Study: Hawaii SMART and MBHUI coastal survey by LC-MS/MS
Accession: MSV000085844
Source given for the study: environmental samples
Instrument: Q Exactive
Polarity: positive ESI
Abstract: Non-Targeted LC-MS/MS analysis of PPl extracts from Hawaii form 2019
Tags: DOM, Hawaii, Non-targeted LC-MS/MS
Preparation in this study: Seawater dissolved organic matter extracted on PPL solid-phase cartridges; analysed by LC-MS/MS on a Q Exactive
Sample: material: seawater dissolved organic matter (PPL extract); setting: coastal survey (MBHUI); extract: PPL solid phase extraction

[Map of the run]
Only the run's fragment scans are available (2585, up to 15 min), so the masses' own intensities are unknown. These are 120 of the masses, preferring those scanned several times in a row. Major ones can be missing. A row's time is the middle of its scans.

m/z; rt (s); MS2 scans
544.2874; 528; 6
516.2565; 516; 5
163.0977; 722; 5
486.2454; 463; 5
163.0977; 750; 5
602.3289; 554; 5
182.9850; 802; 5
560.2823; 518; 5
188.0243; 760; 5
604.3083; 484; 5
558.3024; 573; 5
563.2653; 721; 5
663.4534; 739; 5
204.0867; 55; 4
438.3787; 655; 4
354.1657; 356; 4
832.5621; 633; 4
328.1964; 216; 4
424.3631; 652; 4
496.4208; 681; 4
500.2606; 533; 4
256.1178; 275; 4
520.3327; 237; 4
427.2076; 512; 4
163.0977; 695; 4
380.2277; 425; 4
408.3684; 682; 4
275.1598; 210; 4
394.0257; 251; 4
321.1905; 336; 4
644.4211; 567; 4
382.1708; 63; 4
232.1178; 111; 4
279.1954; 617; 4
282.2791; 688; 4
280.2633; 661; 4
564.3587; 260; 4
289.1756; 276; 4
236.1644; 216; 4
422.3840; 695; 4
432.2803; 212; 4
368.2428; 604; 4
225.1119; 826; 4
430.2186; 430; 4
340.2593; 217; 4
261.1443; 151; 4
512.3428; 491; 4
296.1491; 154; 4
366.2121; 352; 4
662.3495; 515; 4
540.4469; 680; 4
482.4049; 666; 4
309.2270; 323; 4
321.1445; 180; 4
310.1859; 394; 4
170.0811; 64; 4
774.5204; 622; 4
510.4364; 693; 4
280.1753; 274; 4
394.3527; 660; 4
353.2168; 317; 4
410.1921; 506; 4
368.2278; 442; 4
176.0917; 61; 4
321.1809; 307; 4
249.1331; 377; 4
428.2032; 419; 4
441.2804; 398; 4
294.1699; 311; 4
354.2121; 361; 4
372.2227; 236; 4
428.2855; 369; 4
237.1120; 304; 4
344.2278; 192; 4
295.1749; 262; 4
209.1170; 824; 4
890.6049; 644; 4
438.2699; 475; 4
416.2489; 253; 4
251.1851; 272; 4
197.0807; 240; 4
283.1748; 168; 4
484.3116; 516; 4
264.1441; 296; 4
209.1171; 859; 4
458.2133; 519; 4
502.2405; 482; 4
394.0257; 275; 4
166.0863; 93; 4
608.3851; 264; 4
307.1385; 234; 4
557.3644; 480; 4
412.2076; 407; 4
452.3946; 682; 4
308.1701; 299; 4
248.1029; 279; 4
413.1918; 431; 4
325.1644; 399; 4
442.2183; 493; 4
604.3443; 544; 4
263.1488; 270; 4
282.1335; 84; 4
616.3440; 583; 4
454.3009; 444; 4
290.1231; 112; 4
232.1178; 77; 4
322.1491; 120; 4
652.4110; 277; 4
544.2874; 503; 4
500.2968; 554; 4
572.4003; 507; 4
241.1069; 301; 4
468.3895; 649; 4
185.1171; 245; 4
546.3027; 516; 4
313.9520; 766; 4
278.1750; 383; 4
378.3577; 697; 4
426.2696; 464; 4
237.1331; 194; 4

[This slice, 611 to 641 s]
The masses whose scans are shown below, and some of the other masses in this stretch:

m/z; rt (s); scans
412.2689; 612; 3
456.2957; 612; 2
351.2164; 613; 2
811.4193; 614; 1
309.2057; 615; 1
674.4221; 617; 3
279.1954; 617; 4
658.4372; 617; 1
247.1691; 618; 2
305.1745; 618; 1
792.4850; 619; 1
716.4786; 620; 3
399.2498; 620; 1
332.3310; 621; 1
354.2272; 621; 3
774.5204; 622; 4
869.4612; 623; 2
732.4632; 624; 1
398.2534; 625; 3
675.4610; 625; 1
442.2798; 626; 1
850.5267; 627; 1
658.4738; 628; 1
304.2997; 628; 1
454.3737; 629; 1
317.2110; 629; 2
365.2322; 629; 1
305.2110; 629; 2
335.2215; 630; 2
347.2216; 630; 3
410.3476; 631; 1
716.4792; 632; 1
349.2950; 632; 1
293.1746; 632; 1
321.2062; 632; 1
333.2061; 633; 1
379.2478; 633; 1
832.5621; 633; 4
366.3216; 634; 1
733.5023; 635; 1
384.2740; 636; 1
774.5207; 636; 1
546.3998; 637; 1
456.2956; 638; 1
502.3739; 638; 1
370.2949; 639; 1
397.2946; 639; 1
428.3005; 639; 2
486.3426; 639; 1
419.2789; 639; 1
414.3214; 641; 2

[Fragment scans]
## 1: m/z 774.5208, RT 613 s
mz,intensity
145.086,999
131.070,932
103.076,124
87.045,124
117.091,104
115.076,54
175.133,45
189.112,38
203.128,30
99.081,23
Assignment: Ion C37H76NO15+, likely [M+NH4]+ of C37H72O15; structure open.
Assigned peaks: 175.133 C9H19O3+; 145.086 C7H13O3+; 131.070 C6H11O3+; 117.091 C6H13O2+; 115.076 C6H11O2+; 103.076 C5H11O2+; 87.045 C4H7O2+

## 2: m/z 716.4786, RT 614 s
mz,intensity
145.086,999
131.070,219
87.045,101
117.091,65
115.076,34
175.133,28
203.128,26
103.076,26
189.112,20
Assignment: Ion C34H70NO14+, likely [M+NH4]+ of C34H66O14; structure open.
Assigned peaks: 145.086 C7H13O3+; 131.070 C6H11O3+; 117.091 C6H13O2+; 87.045 C4H7O2+

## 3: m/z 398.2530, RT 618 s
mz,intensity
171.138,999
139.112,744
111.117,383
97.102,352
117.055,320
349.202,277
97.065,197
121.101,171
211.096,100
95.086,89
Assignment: Ion C21H36NO6+, likely [M+NH4]+ of C21H32O6; structure open.
Assigned peaks: 349.202 C20H29O5+; 171.138 C10H19O2+; 139.112 C9H15O+; 121.101 C9H13+; 117.055 C5H9O3+; 111.117 C8H15+; 97.102 C7H13+; 97.065 C6H9O+; 95.086 C7H11+

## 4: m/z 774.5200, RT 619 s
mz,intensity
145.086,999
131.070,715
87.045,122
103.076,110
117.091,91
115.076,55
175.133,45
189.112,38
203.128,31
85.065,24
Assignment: Ion C37H76NO15+, likely [M+NH4]+ of C37H72O15; structure open.
Assigned peaks: 175.133 C9H19O3+; 145.086 C7H13O3+; 131.070 C6H11O3+; 117.091 C6H13O2+; 115.076 C6H11O2+; 103.076 C5H11O2+; 87.045 C4H7O2+

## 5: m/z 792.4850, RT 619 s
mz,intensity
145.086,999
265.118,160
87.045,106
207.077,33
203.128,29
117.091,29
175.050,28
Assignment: Fragments with one fitting formula: 145.086 C7H13O3+, 87.045 C4H7O2+. Formula: undetermined. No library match.

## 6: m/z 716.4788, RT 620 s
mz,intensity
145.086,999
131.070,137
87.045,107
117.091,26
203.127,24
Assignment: Ion C34H70NO14+, likely [M+NH4]+ of C34H66O14; structure open.
Assigned peaks: 145.086 C7H13O3+; 131.070 C6H11O3+; 87.045 C4H7O2+

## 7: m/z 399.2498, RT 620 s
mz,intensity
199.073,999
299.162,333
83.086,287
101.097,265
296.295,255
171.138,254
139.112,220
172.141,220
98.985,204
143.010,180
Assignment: Likely Tri(butoxyethyl)phosphate, CCCCOCCOP(=O)(OCCOCCCC)OCCOCCCC (C18H39O7P, [M+H]+). Likely class: Organic phosphoric acids and derivatives.
Assigned peaks: 299.162 C12H28O6P+ from *OP(=O)(OCCOCCCC)OCCOCCCC; 199.073 C6H16O5P+; 171.138 C10H19O2+; 143.010 C2H8O5P+; 139.112 C9H15O+; 101.097 C6H13O+ from *CCOCCCC; 98.985 H4O4P+; 83.086 C6H11+
Possible structures for C18H39O7P [M+H]+ (probability): Tri(butoxyethyl)phosphate, CCCCOCCOP(=O)(OCCOCCCC)OCCOCCCC: 84%; none of these: 16%

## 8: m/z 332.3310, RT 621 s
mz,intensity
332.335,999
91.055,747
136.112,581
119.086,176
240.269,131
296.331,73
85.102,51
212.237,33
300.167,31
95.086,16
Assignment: Ranked ion formulas (unconfirmed): C23H42N+, score 0.86. Under C23H42N+: assigned product ions: 240.269 C16H34N+, 212.237 C14H30N+, 136.112 C9H14N+, 119.086 C9H11+, 91.055 C7H7+, 85.102 C6H13+. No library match.

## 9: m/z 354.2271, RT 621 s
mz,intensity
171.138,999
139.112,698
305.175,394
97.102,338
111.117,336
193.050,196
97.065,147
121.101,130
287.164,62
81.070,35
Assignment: Ion C19H32NO5+, likely [M+NH4]+ of C19H28O5; structure open.
Assigned peaks: 287.164 C18H23O3+; 193.050 C10H9O4+; 171.138 C10H19O2+; 139.112 C9H15O+; 121.101 C9H13+; 111.117 C8H15+; 97.102 C7H13+; 97.065 C6H9O+

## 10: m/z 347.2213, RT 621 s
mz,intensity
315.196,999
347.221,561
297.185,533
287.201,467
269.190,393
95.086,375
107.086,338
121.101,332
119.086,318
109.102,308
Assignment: Composition C21H31O4+; not identified further.
Assigned peaks: 347.221 C21H31O4+ (precursor); 315.196 C20H27O3+ loss of CH4O; 297.185 C20H25O2+; 287.201 C19H27O2+ loss of C2H4O2; 269.190 C19H25O+ loss of C2H6O3; 121.101 C9H13+; 119.086 C9H11+; 109.102 C8H13+; 107.086 C8H11+; 95.086 C7H11+

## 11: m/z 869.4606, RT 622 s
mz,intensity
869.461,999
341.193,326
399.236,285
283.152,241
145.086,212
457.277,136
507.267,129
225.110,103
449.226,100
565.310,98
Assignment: Fragments with one fitting formula: 145.086 C7H13O3+. Formula: undetermined. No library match.

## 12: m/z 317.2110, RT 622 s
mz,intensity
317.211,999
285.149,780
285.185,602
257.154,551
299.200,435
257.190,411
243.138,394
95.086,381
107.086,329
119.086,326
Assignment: Composition C20H29O3+; not identified further.
Assigned peaks: 317.211 C20H29O3+ (precursor); 285.185 C19H25O2+ loss of CH4O; 257.190 C18H25O+ loss of C2H4O2; 257.154 C17H21O2+ loss of C3H8O; 243.138 C16H19O2+ loss of C4H10O; 119.086 C9H11+; 107.086 C8H11+; 95.086 C7H11+

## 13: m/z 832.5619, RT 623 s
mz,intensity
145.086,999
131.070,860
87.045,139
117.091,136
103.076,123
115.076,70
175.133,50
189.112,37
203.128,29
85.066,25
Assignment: Ion formula probably C40H82NO16+.
Assigned peaks: 175.133 C9H19O3+; 145.086 C7H13O3+; 131.070 C6H11O3+; 117.091 C6H13O2+; 115.076 C6H11O2+; 103.076 C5H11O2+; 87.045 C4H7O2+

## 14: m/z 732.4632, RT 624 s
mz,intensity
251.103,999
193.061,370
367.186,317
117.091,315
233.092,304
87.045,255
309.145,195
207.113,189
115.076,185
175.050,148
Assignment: Fragments with one fitting formula: 117.091 C6H13O2+, 115.076 C6H11O2+, 87.045 C4H7O2+. Formula: undetermined. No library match.

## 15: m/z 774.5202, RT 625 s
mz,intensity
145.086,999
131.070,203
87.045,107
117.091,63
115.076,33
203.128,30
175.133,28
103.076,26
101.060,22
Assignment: Ion C37H76NO15+, likely [M+NH4]+ of C37H72O15; structure open.
Assigned peaks: 145.086 C7H13O3+; 131.070 C6H11O3+; 117.091 C6H13O2+; 87.045 C4H7O2+

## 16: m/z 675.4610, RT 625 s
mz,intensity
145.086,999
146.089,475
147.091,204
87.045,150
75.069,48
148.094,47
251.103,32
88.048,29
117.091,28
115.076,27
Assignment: Fragments with one fitting formula: 145.086 C7H13O3+, 87.045 C4H7O2+. Formula: undetermined. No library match.

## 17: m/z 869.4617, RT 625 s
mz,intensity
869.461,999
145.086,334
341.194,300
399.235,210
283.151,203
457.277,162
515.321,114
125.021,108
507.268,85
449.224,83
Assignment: Formula: undetermined. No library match.

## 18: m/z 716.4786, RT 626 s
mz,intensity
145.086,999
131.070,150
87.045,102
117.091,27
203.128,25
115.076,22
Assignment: Ion C34H70NO14+, likely [M+NH4]+ of C34H66O14; structure open.
Assigned peaks: 145.086 C7H13O3+; 131.070 C6H11O3+; 87.045 C4H7O2+

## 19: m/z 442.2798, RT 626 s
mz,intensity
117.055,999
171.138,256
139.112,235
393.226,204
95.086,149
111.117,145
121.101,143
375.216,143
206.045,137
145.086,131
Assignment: Ion C23H40NO7+, likely [M+NH4]+ of C23H36O7; structure open.
Assigned peaks: 206.045 C10H8NO4+; 171.138 C10H19O2+; 145.086 C7H13O3+; 139.112 C9H15O+; 121.101 C9H13+; 117.055 C5H9O3+; 111.117 C8H15+; 95.086 C7H11+

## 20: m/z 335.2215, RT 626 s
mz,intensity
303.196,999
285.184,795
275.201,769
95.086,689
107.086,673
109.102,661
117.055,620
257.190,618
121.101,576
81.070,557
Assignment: Composition C20H31O4+; not identified further.
Assigned peaks: 303.196 C19H27O3+ loss of CH4O; 275.201 C18H27O2+ loss of C2H4O2; 257.190 C18H25O+ loss of C2H6O3; 121.101 C9H13+; 117.055 C5H9O3+; 109.102 C8H13+; 107.086 C8H11+; 95.086 C7H11+; 81.070 C6H9+

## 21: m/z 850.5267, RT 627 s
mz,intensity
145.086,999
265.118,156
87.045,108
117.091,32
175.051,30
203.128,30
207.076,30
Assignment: Fragments with one fitting formula: 145.086 C7H13O3+, 87.045 C4H7O2+. Formula: undetermined. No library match.

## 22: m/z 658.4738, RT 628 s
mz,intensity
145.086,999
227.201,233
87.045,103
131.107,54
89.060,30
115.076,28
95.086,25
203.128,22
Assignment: Fragments with one fitting formula: 145.086 C7H13O3+, 131.107 C7H15O2+, 87.045 C4H7O2+. Ranked ion formulas (unconfirmed): C32H68NO12+, score 0.24. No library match.

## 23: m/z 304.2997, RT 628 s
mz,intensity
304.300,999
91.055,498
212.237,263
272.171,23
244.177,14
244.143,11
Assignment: [M]+ of C21H38N: Benzododecinium, CCCCCCCCCCCC[N+](C)(C)Cc1ccccc1, or an isomer much like it. Likely class: Benzene and substituted derivatives.
Assigned peaks: 304.300 C21H38N+ (precursor); 212.237 C14H30N+ loss of C7H8; 91.055 C7H7+

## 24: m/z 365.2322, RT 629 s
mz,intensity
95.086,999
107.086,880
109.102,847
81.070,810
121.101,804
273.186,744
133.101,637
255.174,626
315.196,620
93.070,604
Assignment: Composition C21H33O5+; not identified further.
Assigned peaks: 315.196 C20H27O3+; 273.186 C18H25O2+ loss of C3H8O3; 255.174 C18H23O+; 133.101 C10H13+; 121.101 C9H13+; 109.102 C8H13+; 107.086 C8H11+; 95.086 C7H11+; 93.070 C7H9+; 81.070 C6H9+
Possible structures for C21H32O5 [M+H]+ (probability): COC(=O)CC1CCC2C3CC(=O)CC3(C)CCC2C1(C)CC(=O)OC: 15%; COC(=O)CC1CCC2C3CCC(=O)C3(C)CCC2C1(C)CC(=O)OC: 11%; COC(=O)CCC1(C)C(=O)CCC2C1CCC1(C)C(C(=O)OC)CCC21: 10%; none of these: 64%

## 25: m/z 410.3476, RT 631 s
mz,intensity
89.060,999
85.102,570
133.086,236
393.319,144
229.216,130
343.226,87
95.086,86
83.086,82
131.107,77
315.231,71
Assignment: Ion C21H48NO6+, likely [M+NH4]+ of C21H44O6; structure open. Likely class: Organooxygen compounds.
Assigned peaks: 131.107 C7H15O2+; 95.086 C7H11+; 85.102 C6H13+; 83.086 C6H11+

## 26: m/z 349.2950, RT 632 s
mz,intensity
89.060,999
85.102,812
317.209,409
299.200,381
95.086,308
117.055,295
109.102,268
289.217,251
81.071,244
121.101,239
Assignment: [M+H]+ of C19H40O5; a weak lead is 2-[2-[2-(2-undecoxyethoxy)ethoxy]ethoxy]ethanol, CCCCCCCCCCCOCCOCCOCCOCCO or something close to it. Likely class: Organooxygen compounds. This scan alone may not settle the call.
Assigned peaks: 121.101 C9H13+; 117.055 C5H9O3+; 109.102 C8H13+; 95.086 C7H11+; 85.102 C6H13+; 81.071 C6H9+

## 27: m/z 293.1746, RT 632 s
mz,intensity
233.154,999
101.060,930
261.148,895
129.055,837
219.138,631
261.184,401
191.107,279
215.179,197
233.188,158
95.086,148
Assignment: Ion C17H25O4+, likely [M+H]+ of C17H24O4; structure open.
Assigned peaks: 261.148 C16H21O3+ loss of CH4O; 233.154 C15H21O2+ loss of C2H4O2; 219.138 C14H19O2+ loss of C3H6O2; 215.179 C16H23+ loss of CH2O4; 191.107 C12H15O2+; 129.055 C6H9O3+; 101.060 C5H9O2+; 95.086 C7H11+
Possible structures for C17H24O4 [M+H]+ (probability): COC(=O)CCCC(=O)c1cc(C(C)C)c(OC)cc1C: 11%; methyl 5-(4-ethoxy-2,3,6-trimethylphenyl)-5-oxopentanoate, CCOc1cc(C)c(C(=O)CCCC(=O)OC)c(C)c1C: 6%; none of these: 83%

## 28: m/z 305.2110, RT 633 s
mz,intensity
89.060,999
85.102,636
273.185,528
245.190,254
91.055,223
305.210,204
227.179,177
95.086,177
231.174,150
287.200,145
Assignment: Composition C19H29O3+; not identified further.
Assigned peaks: 305.210 C19H29O3+ (precursor); 245.190 C17H25O+ loss of C2H4O2; 231.174 C16H23O+ loss of C3H6O2; 227.179 C17H23+ loss of C2H6O3; 95.086 C7H11+; 91.055 C7H7+; 85.102 C6H13+

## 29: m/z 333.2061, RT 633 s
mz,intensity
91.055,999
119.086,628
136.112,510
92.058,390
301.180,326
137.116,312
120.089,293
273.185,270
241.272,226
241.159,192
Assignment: Composition C20H29O4+; not identified further.
Assigned peaks: 301.180 C19H25O3+ loss of CH4O; 273.185 C18H25O2+ loss of C2H4O2; 241.159 C17H21O+ loss of C3H8O3; 119.086 C9H11+; 91.055 C7H7+
Possible structures for C20H28O4 [M+H]+ (probability): COC(=O)C1C(C(=O)OC)C23CCCCCC12C1=C3CCCCC1: 17%; COC(=O)CC12CC3C4CC5(CC(=O)OC)CC3C(C1)C(C5)C4C2: 5%; COC(=O)C1C2C3=C(CCCC3)C(C3CCCCC32)C1C(=O)OC: 3%; COC(=O)C1(C)CCCC2(C)C3=CC(=O)OC(C(C)C)C3=CCC12: 3%; none of these: 72%

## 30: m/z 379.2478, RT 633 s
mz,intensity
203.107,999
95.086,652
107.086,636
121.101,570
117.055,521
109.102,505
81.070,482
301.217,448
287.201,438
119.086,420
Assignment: Composition C22H35O5+; not identified further.
Assigned peaks: 301.217 C20H29O2+ loss of C2H6O3; 287.201 C19H27O2+ loss of C3H8O3; 203.107 C13H15O2+; 121.101 C9H13+; 119.086 C9H11+; 117.055 C5H9O3+; 109.102 C8H13+; 107.086 C8H11+; 95.086 C7H11+; 81.070 C6H9+

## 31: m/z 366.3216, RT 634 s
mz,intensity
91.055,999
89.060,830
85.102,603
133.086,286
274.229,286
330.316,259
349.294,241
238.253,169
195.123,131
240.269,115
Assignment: Appears at about the same time as scan 26, and the two masses fit one molecule, C19H40O5, as [M+H]+ there and [M+NH4]+ here. That would make the ion C19H44NO5+.
Assigned peaks: 240.269 C16H34N+; 238.253 C16H32N+; 195.123 C8H19O5+; 91.055 C7H7+; 85.102 C6H13+

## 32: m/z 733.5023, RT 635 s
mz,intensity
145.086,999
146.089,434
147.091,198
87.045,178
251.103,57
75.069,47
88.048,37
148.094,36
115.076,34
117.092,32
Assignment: Fragments with one fitting formula: 145.086 C7H13O3+, 87.045 C4H7O2+. Formula: undetermined. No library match.

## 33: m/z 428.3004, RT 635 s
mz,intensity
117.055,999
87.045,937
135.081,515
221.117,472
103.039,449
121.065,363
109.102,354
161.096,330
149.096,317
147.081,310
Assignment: Ion C23H42NO6+, likely [M+NH4]+ of C23H38O6; structure open.
Assigned peaks: 221.117 C13H17O3+; 161.096 C11H13O+; 149.096 C10H13O+; 147.081 C10H11O+; 135.081 C9H11O+; 121.065 C8H9O+; 117.055 C5H9O3+; 109.102 C8H13+; 103.039 C4H7O3+; 87.045 C4H7O2+

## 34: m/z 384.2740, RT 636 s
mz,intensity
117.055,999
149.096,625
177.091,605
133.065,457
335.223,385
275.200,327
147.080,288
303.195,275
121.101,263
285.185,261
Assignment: Ion C21H38NO5+, likely [M+NH4]+ of C21H34O5; structure open.
Assigned peaks: 335.223 C20H31O4+; 177.091 C11H13O2+; 149.096 C10H13O+; 147.080 C10H11O+; 133.065 C9H9O+; 121.101 C9H13+; 117.055 C5H9O3+

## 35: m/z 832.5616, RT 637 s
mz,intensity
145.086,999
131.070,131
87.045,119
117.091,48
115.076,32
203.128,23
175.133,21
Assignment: Ion formula probably C40H82NO16+.
Assigned peaks: 145.086 C7H13O3+; 131.070 C6H11O3+; 117.091 C6H13O2+; 87.045 C4H7O2+

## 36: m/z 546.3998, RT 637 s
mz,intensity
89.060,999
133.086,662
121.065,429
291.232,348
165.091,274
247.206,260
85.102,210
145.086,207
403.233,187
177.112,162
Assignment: [M+NH4]+ of C29H52O8; a weak lead is CCCCCCCCCc1ccc(OCCOCCOCCOCCOCCOCCOCCO)cc1 or something close to it.
Assigned peaks: 403.233 C20H35O8+; 291.232 C19H31O2+; 247.206 C17H27O+; 165.091 C10H13O2+; 145.086 C7H13O3+; 121.065 C8H9O+; 85.102 C6H13+
Possible structures for C29H52O8 [M+NH4]+ (probability): CCCCCCCCCc1ccc(OCCOCCOCCOCCOCCOCCOCCO)cc1: 23%; CCCCCCC(C)(C)c1ccc(OCCOCCOCCOCCOCCOCCOCCO)cc1: 11%; CCCCCCCCCc1ccccc1OCCOCCOCCOCCOCCOCCOCCO: 5%; CCC(C)CCC(CC)c1ccc(OCCOCCOCCOCCOCCOCCOCCO)cc1: 4%; none of these: 57%

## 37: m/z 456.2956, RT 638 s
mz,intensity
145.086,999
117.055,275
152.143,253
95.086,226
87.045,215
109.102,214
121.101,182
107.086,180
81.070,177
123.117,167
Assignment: Ranked ion formulas (unconfirmed): C24H42NO7+, score 0.75. Under C24H42NO7+: assigned ions: 152.143 C10H18N+, 145.086 C7H13O3+, 123.117 C9H15+, 121.101 C9H13+, 117.055 C5H9O3+, 109.102 C8H13+, 107.086 C8H11+, 95.086 C7H11+, 87.045 C4H7O2+, 81.070 C6H9+. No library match.

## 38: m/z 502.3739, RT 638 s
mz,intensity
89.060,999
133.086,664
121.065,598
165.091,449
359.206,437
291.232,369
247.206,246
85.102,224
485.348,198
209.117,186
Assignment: Ion C27H52NO7+, likely [M+NH4]+ of C27H48O7; structure open.
Assigned peaks: 485.348 C27H49O7+ loss of NH3; 247.206 C17H27O+; 209.117 C12H17O3+; 165.091 C10H13O2+; 121.065 C8H9O+; 85.102 C6H13+
Possible structures for C27H48O7 [M+NH4]+ (probability): CCCCCCC(C)(C)c1ccc(OCCOCCOCCOCCOCCOCCO)cc1: 21%; CCCCCCCCCc1ccc(OCCOCCOCCOCCOCCOCCO)cc1: 14%; none of these: 65%

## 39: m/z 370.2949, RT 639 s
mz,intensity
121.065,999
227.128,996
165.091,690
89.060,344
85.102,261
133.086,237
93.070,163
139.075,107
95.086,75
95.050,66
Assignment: Ion C21H40NO4+, likely [M+NH4]+ of C21H36O4; structure open. Likely class: Phenol ethers.
Assigned peaks: 227.128 C12H19O4+; 165.091 C10H13O2+; 139.075 C8H11O2+; 121.065 C8H9O+; 95.086 C7H11+; 95.050 C6H7O+; 93.070 C7H9+; 85.102 C6H13+
Possible structures for C21H36O4 [M+NH4]+ (probability): CCCCCCC(C)(C)c1ccc(OCCOCCOCCO)cc1: 29%; none of these: 71%

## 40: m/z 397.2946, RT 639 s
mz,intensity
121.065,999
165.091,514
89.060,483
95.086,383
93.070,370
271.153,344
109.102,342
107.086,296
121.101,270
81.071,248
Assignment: Ion C23H41O5+, likely [M+H]+ of C23H40O5; structure open.
Assigned peaks: 165.091 C10H13O2+; 121.101 C9H13+; 121.065 C8H9O+; 109.102 C8H13+; 107.086 C8H11+; 95.086 C7H11+; 93.070 C7H9+; 81.071 C6H9+
Possible structures for C23H40O5 [M+H]+ (probability): nonoxynol 4, CCCCCCCCCc1ccc(OCCOCCOCCOCCO)cc1: 21%; none of these: 79%

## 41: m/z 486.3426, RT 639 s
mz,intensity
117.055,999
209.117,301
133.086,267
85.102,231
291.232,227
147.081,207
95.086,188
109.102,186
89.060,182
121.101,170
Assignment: Fragments with one fitting formula: 147.081 C10H11O+, 133.086 C6H13O3+, 121.101 C9H13+, 117.055 C5H9O3+, 109.102 C8H13+, 95.086 C7H11+, 89.060 C4H9O2+, 85.102 C6H13+. Formula: undetermined. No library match.

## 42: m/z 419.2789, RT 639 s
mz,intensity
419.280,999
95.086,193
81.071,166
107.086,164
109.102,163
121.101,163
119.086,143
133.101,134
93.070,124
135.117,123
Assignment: Composition C25H39O5+; not identified further.
Assigned peaks: 419.280 C25H39O5+ (precursor); 135.117 C10H15+; 133.101 C10H13+; 121.101 C9H13+; 119.086 C9H11+; 109.102 C8H13+; 107.086 C8H11+; 95.086 C7H11+; 93.070 C7H9+; 81.071 C6H9+

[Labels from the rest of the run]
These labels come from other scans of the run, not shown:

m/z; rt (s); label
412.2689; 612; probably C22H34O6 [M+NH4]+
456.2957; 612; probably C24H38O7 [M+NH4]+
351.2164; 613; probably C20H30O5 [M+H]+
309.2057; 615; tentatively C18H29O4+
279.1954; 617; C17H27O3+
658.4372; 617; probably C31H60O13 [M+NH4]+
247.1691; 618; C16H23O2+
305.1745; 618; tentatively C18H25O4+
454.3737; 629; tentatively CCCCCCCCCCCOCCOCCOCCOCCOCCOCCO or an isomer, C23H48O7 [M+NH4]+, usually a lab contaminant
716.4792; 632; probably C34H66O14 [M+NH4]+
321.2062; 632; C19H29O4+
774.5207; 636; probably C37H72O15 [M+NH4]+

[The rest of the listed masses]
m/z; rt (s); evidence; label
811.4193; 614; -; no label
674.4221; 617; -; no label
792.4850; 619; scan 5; no label
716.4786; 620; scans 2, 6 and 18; probably C34H66O14 [M+NH4]+
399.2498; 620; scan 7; likely Tri(butoxyethyl)phosphate, C18H39O7P [M+H]+, usually a lab contaminant
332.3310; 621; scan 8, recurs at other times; no label (perhaps background, or a peak's tail)
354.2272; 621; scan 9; probably C19H28O5 [M+NH4]+
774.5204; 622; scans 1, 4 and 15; probably C37H72O15 [M+NH4]+
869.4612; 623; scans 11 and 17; no label
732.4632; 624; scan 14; no label
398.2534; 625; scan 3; probably C21H32O6 [M+NH4]+
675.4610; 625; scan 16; no label
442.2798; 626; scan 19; probably C23H36O7 [M+NH4]+
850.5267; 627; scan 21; no label
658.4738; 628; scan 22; no label
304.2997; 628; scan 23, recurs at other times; Benzododecinium or an isomer, C21H38N [M]+, usually a lab contaminant (perhaps background, or a peak's tail)
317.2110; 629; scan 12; C20H29O3+
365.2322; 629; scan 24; C21H33O5+
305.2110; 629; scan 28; C19H29O3+
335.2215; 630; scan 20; C20H31O4+
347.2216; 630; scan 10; C21H31O4+
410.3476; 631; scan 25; probably C21H44O6 [M+NH4]+
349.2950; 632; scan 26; tentatively 2-[2-[2-(2-undecoxyethoxy)ethoxy]ethoxy]ethanol or an isomer, C19H40O5 [M+H]+, usually a lab contaminant
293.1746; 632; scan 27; probably C17H24O4 [M+H]+
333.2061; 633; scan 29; C20H29O4+
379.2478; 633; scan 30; C22H35O5+
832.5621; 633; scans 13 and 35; tentatively C40H82NO16+
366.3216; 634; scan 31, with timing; probably [M+NH4]+ of the molecule that gives 349.2950 (C19H40O5), usually a lab contaminant
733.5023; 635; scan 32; no label
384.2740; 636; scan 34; probably C21H34O5 [M+NH4]+
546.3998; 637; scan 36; tentatively CCCCCCCCCc1ccc(OCCOCCOCCOCCOCCOCCOCCO)cc1 or an isomer, C29H52O8 [M+NH4]+, usually a lab contaminant
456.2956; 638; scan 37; no label
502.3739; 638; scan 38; probably C27H48O7 [M+NH4]+, in a PEG-type series, so probably a contaminant
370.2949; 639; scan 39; probably C21H36O4 [M+NH4]+, in a PEG-type series, so probably a contaminant
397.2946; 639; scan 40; probably C23H40O5 [M+H]+
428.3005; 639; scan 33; probably C23H38O6 [M+NH4]+
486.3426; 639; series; likely a PEG-type polymer or detergent, in a series with steps of C2H4O
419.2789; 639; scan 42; C25H39O5+
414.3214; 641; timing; probably [M+NH4]+ of the molecule that gives 397.2946 (C23H40O5)

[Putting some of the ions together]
- At 632 s, 2 masses probably come from one molecule, tentatively 2-[2-[2-(2-undecoxyethoxy)ethoxy]ethoxy]ethanol or an isomer (C19H40O5), usually a lab contaminant: 349.2950 [M+H]+ and 366.3216 [M+NH4]+.
- At 639 s, 2 masses probably come from one molecule, C23H40O5: 397.2946 [M+H]+ and 414.3214 [M+NH4]+.